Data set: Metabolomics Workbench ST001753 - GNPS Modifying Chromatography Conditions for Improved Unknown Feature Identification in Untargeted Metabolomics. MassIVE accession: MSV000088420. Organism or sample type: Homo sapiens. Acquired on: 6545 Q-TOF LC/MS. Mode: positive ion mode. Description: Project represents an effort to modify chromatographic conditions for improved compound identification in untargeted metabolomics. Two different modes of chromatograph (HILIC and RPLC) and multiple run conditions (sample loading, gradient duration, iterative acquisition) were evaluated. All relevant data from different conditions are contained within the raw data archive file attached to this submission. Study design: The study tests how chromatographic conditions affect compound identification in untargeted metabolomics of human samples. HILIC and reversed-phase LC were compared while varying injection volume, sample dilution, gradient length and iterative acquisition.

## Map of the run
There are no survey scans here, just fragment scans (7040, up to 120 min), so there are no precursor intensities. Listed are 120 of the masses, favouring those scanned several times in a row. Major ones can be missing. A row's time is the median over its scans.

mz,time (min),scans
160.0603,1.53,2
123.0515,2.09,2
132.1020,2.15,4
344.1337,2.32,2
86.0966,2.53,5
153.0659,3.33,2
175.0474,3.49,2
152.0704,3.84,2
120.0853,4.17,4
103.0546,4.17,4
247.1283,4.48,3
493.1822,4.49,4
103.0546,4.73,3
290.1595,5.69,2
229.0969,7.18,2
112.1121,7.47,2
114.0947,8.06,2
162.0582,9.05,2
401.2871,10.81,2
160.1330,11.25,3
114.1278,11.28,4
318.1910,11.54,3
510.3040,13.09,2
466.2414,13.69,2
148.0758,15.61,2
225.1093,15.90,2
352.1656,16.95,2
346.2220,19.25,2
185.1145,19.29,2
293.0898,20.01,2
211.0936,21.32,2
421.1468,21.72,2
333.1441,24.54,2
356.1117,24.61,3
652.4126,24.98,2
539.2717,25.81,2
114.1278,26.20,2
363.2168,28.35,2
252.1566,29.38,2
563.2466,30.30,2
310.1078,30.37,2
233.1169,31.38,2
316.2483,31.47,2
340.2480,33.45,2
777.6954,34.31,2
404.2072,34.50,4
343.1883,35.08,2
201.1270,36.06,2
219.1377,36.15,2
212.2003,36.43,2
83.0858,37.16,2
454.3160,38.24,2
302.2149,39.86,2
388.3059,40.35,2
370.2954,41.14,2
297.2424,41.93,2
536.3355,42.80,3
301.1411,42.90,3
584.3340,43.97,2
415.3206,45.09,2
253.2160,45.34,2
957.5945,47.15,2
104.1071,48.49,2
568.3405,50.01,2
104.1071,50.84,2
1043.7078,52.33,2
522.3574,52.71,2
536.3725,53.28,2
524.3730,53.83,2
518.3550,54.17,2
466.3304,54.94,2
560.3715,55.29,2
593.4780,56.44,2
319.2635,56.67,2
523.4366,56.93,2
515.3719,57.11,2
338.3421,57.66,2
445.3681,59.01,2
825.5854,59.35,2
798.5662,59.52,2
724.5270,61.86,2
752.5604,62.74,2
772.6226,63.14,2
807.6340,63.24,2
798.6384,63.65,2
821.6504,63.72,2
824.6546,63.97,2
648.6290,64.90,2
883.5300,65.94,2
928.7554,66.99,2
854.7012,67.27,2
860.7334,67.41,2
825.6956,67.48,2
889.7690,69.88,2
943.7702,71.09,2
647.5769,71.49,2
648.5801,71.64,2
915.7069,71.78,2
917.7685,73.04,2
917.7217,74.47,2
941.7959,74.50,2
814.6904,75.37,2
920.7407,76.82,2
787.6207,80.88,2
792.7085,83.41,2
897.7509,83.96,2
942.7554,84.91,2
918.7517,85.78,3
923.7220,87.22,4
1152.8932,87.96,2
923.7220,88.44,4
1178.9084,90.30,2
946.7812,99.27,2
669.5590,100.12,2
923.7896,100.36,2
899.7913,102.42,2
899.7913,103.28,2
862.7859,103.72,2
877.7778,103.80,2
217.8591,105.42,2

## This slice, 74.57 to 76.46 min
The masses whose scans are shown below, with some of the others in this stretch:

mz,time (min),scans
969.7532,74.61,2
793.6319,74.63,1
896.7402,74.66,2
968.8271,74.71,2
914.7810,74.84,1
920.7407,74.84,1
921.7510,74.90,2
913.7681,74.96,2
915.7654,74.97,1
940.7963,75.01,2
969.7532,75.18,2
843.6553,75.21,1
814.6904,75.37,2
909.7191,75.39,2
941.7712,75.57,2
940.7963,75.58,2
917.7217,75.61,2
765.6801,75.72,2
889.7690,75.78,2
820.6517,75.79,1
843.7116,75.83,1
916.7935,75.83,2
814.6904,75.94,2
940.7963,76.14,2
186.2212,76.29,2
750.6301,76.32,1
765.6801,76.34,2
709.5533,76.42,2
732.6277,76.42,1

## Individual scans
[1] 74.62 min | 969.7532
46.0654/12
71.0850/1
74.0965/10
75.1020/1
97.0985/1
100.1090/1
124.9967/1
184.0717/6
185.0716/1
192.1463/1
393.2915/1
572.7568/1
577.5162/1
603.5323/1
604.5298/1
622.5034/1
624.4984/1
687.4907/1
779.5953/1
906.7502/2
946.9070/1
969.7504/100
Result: Low-mass fragments fit 74.0965 C4H12N+, 71.0850 C5H11+, 46.0654 C2H8N+. No confident formula. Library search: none.

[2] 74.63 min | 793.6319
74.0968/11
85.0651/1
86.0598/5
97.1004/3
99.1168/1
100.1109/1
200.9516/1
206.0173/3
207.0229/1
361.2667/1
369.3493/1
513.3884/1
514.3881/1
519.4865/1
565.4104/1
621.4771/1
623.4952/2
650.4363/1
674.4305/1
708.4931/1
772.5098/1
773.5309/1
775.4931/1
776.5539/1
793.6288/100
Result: Low-mass fragments fit 99.1168 C7H15+, 97.1004 C7H13+, 86.0598 C4H8NO+, 74.0968 C4H12N+. No confident formula. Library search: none.

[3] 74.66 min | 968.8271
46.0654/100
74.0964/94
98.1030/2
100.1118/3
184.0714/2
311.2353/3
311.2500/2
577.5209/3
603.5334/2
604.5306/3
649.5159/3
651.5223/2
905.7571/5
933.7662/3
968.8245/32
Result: Low-mass fragments fit 74.0964 C4H12N+, 46.0654 C2H8N+. No confident formula. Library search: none.

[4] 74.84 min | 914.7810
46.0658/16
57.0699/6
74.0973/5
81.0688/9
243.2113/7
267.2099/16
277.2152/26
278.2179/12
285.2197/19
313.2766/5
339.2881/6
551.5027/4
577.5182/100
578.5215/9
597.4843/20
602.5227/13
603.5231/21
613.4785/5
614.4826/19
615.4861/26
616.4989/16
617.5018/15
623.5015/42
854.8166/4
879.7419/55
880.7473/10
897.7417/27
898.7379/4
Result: Ion formula probably C57H104NO7+.
Annotated peaks: m/z 57.0699 C4H9+ | m/z 81.0688 C6H9+ | m/z 243.2113 C18H27+ | m/z 267.2099 C20H27+ | m/z 277.2152 C18H29O2+ | m/z 285.2197 C20H29O+ | m/z 339.2881 C21H39O3+ | m/z 551.5027 C35H67O4+ | m/z 577.5182 C37H69O4+ | m/z 597.4843 C39H65O4+ | m/z 602.5227 C39H70O4+• | m/z 603.5231 C38H69NO4+• | m/z 613.4785 C39H65O5+ | m/z 615.4861 C38H65NO5+• | m/z 617.5018 C38H67NO5+• | m/z 879.7419 C57H99O6+

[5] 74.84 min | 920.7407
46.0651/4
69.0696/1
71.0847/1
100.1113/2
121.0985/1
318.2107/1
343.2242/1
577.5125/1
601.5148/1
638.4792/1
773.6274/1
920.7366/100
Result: Low-mass fragments fit 100.1113 C6H14N+, 71.0847 C5H11+, 69.0696 C5H9+, 46.0651 C2H8N+. No confident formula. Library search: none.

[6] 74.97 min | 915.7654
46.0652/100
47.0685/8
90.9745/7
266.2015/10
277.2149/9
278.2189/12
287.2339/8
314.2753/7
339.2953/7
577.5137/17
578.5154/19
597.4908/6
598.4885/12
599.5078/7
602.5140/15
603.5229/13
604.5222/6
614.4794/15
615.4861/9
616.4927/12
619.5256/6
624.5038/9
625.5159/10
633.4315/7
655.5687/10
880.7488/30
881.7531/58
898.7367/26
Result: Precursor loses NH3 to 898.7367. Low-mass fragments fit 46.0652 C2H8N+. No confident formula. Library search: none.

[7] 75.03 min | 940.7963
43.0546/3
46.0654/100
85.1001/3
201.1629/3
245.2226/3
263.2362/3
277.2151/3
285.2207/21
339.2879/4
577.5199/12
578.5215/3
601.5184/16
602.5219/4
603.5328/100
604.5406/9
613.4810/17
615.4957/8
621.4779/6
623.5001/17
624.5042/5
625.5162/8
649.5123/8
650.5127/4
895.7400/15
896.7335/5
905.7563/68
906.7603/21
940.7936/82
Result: Ion formula probably C59H106NO7+.
Annotated peaks: m/z 285.2207 C20H29O+ | m/z 339.2879 C21H39O3+ | m/z 601.5184 C39H69O4+ | m/z 603.5328 C39H71O4+ | m/z 613.4810 C39H65O5+ | m/z 615.4957 C39H67O5+ | m/z 623.5001 C41H67O4+ | m/z 625.5162 C41H69O4+ | m/z 895.7400 C57H99O7+ | m/z 896.7335 C56H98NO7+ | m/z 905.7563 C59H101O6+ | m/z 940.7936 precursor

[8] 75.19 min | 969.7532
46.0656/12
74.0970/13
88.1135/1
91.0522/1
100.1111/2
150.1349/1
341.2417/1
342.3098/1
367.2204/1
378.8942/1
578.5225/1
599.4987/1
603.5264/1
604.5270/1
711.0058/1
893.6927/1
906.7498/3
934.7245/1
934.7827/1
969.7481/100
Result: Low-mass fragments fit 100.1111 C6H14N+, 74.0970 C4H12N+, 46.0656 C2H8N+. No confident formula. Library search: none.

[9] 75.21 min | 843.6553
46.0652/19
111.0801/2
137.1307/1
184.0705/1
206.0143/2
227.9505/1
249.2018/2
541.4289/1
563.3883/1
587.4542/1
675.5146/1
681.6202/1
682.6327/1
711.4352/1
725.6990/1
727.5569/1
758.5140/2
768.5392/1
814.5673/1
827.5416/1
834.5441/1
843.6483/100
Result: Low-mass fragments fit 111.0801 C7H11O+, 46.0652 C2H8N+. No confident formula. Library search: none.

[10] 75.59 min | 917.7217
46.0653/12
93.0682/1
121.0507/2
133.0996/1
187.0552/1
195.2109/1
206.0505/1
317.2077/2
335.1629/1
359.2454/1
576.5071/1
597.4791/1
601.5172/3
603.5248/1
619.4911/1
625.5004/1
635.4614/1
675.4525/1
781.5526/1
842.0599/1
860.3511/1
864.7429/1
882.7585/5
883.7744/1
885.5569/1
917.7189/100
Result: Low-mass fragments fit 121.0507 C5H5N4+, 46.0653 C2H8N+. No confident formula. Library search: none.

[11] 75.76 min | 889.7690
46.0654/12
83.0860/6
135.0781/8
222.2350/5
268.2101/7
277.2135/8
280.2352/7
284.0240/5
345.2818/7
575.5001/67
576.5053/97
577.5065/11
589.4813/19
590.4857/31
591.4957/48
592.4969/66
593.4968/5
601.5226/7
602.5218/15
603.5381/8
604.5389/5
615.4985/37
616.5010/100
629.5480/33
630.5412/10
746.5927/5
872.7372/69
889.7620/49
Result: Low-mass fragments fit 83.0860 C6H11+, 46.0654 C2H8N+. No confident formula. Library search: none.

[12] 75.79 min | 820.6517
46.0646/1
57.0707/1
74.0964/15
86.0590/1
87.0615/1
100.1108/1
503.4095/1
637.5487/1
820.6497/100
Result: Low-mass fragments fit 74.0964 C4H12N+, 46.0646 C2H8N+. No confident formula. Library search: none.

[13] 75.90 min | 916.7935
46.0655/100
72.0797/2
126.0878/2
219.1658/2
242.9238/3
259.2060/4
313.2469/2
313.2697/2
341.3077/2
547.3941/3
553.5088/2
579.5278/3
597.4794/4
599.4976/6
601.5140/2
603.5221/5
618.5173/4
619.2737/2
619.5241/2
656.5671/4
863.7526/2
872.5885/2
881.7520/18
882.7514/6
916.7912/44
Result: Precursor loses H2O + NH3 to 881.7520. Low-mass fragments fit 46.0655 C2H8N+. No confident formula. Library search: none.

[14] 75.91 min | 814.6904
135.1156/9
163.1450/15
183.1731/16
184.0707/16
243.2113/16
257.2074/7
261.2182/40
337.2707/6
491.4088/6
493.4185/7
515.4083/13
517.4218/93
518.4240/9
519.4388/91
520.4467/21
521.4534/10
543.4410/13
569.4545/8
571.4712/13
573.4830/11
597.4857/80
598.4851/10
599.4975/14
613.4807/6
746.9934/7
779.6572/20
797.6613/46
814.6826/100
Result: Lipid: TG 48:5 (C51H88O6, [M+NH4]+). Only the total of carbons and double bonds is known.
Annotated peaks: m/z 135.1156 C10H15+ | m/z 183.1731 C12H23O+ | m/z 243.2113 C18H27+ | m/z 491.4088 C31H55O4+ | m/z 515.4083 C33H55O4+ | m/z 517.4218 C33H57O4+ | m/z 519.4388 C33H59O4+ | m/z 520.4467 C33H60O4+• | m/z 521.4534 C33H61O4+ | m/z 543.4410 C35H59O4+ | m/z 569.4545 C37H61O4+ | m/z 571.4712 C37H63O4+ | m/z 597.4857 C39H65O4+ | m/z 613.4807 C39H65O5+ | m/z 797.6613 C51H89O6+ | m/z 814.6826 precursor

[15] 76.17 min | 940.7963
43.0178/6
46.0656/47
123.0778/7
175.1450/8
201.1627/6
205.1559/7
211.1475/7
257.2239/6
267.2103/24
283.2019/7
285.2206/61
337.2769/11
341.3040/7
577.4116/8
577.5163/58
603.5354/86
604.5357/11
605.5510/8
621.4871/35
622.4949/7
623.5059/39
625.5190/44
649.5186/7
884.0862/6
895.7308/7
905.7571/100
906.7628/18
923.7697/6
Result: Precursor loses H2O + NH3 to 905.7571. Low-mass fragments fit 46.0656 C2H8N+, 43.0178 C2H3O+. No confident formula. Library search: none.

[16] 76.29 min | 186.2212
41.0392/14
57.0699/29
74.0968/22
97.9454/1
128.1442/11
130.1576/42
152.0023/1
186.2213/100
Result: The ion is C12H28N+. Class: Organonitrogen compounds.
Annotated peaks: m/z 41.0392 C3H5+ | m/z 57.0699 C4H9+ | m/z 74.0968 C4H12N+ | m/z 186.2213 precursor

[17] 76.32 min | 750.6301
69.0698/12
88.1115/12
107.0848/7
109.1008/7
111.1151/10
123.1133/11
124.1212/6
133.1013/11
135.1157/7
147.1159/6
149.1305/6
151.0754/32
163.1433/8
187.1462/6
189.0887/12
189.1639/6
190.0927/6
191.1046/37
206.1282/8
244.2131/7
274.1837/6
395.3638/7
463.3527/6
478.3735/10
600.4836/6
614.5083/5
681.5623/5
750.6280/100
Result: Low-mass fragments fit 163.1433 C7H19N2O2+, 151.0754 C9H11O2+, 147.1159 C11H15+, 133.1013 C10H13+, 109.1008 C8H13+, 107.0848 C8H11+, 88.1115 C5H14N+, 69.0698 C5H9+. No confident formula. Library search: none.

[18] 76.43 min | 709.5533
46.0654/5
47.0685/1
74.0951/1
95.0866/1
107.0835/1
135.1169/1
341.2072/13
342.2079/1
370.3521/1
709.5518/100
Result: Low-mass fragments fit 135.1169 C10H15+, 46.0654 C2H8N+. No confident formula. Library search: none.

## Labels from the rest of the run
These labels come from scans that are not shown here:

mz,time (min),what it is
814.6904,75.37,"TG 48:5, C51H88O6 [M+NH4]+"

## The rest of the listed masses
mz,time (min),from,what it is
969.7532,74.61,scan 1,unassigned
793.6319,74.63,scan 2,unassigned
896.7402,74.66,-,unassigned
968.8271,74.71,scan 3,unassigned
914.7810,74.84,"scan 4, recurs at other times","tentatively C57H104NO7+ (perhaps background, or a peak's tail)"
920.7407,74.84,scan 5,unassigned
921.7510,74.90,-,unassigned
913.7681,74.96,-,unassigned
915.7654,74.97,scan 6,unassigned
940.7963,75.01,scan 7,tentatively C59H106NO7+
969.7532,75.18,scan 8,unassigned
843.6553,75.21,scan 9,unassigned
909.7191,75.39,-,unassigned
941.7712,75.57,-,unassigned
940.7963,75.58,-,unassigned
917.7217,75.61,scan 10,unassigned
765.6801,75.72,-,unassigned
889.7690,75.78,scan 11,unassigned
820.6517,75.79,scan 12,unassigned
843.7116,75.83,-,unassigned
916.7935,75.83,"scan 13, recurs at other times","unassigned (perhaps background, or a peak's tail)"
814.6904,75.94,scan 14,"TG 48:5, C51H88O6 [M+NH4]+"
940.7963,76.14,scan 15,unassigned
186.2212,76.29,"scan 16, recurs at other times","C12H28N+ (perhaps background, or a peak's tail)"
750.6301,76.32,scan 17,unassigned
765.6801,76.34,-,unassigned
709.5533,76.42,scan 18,unassigned
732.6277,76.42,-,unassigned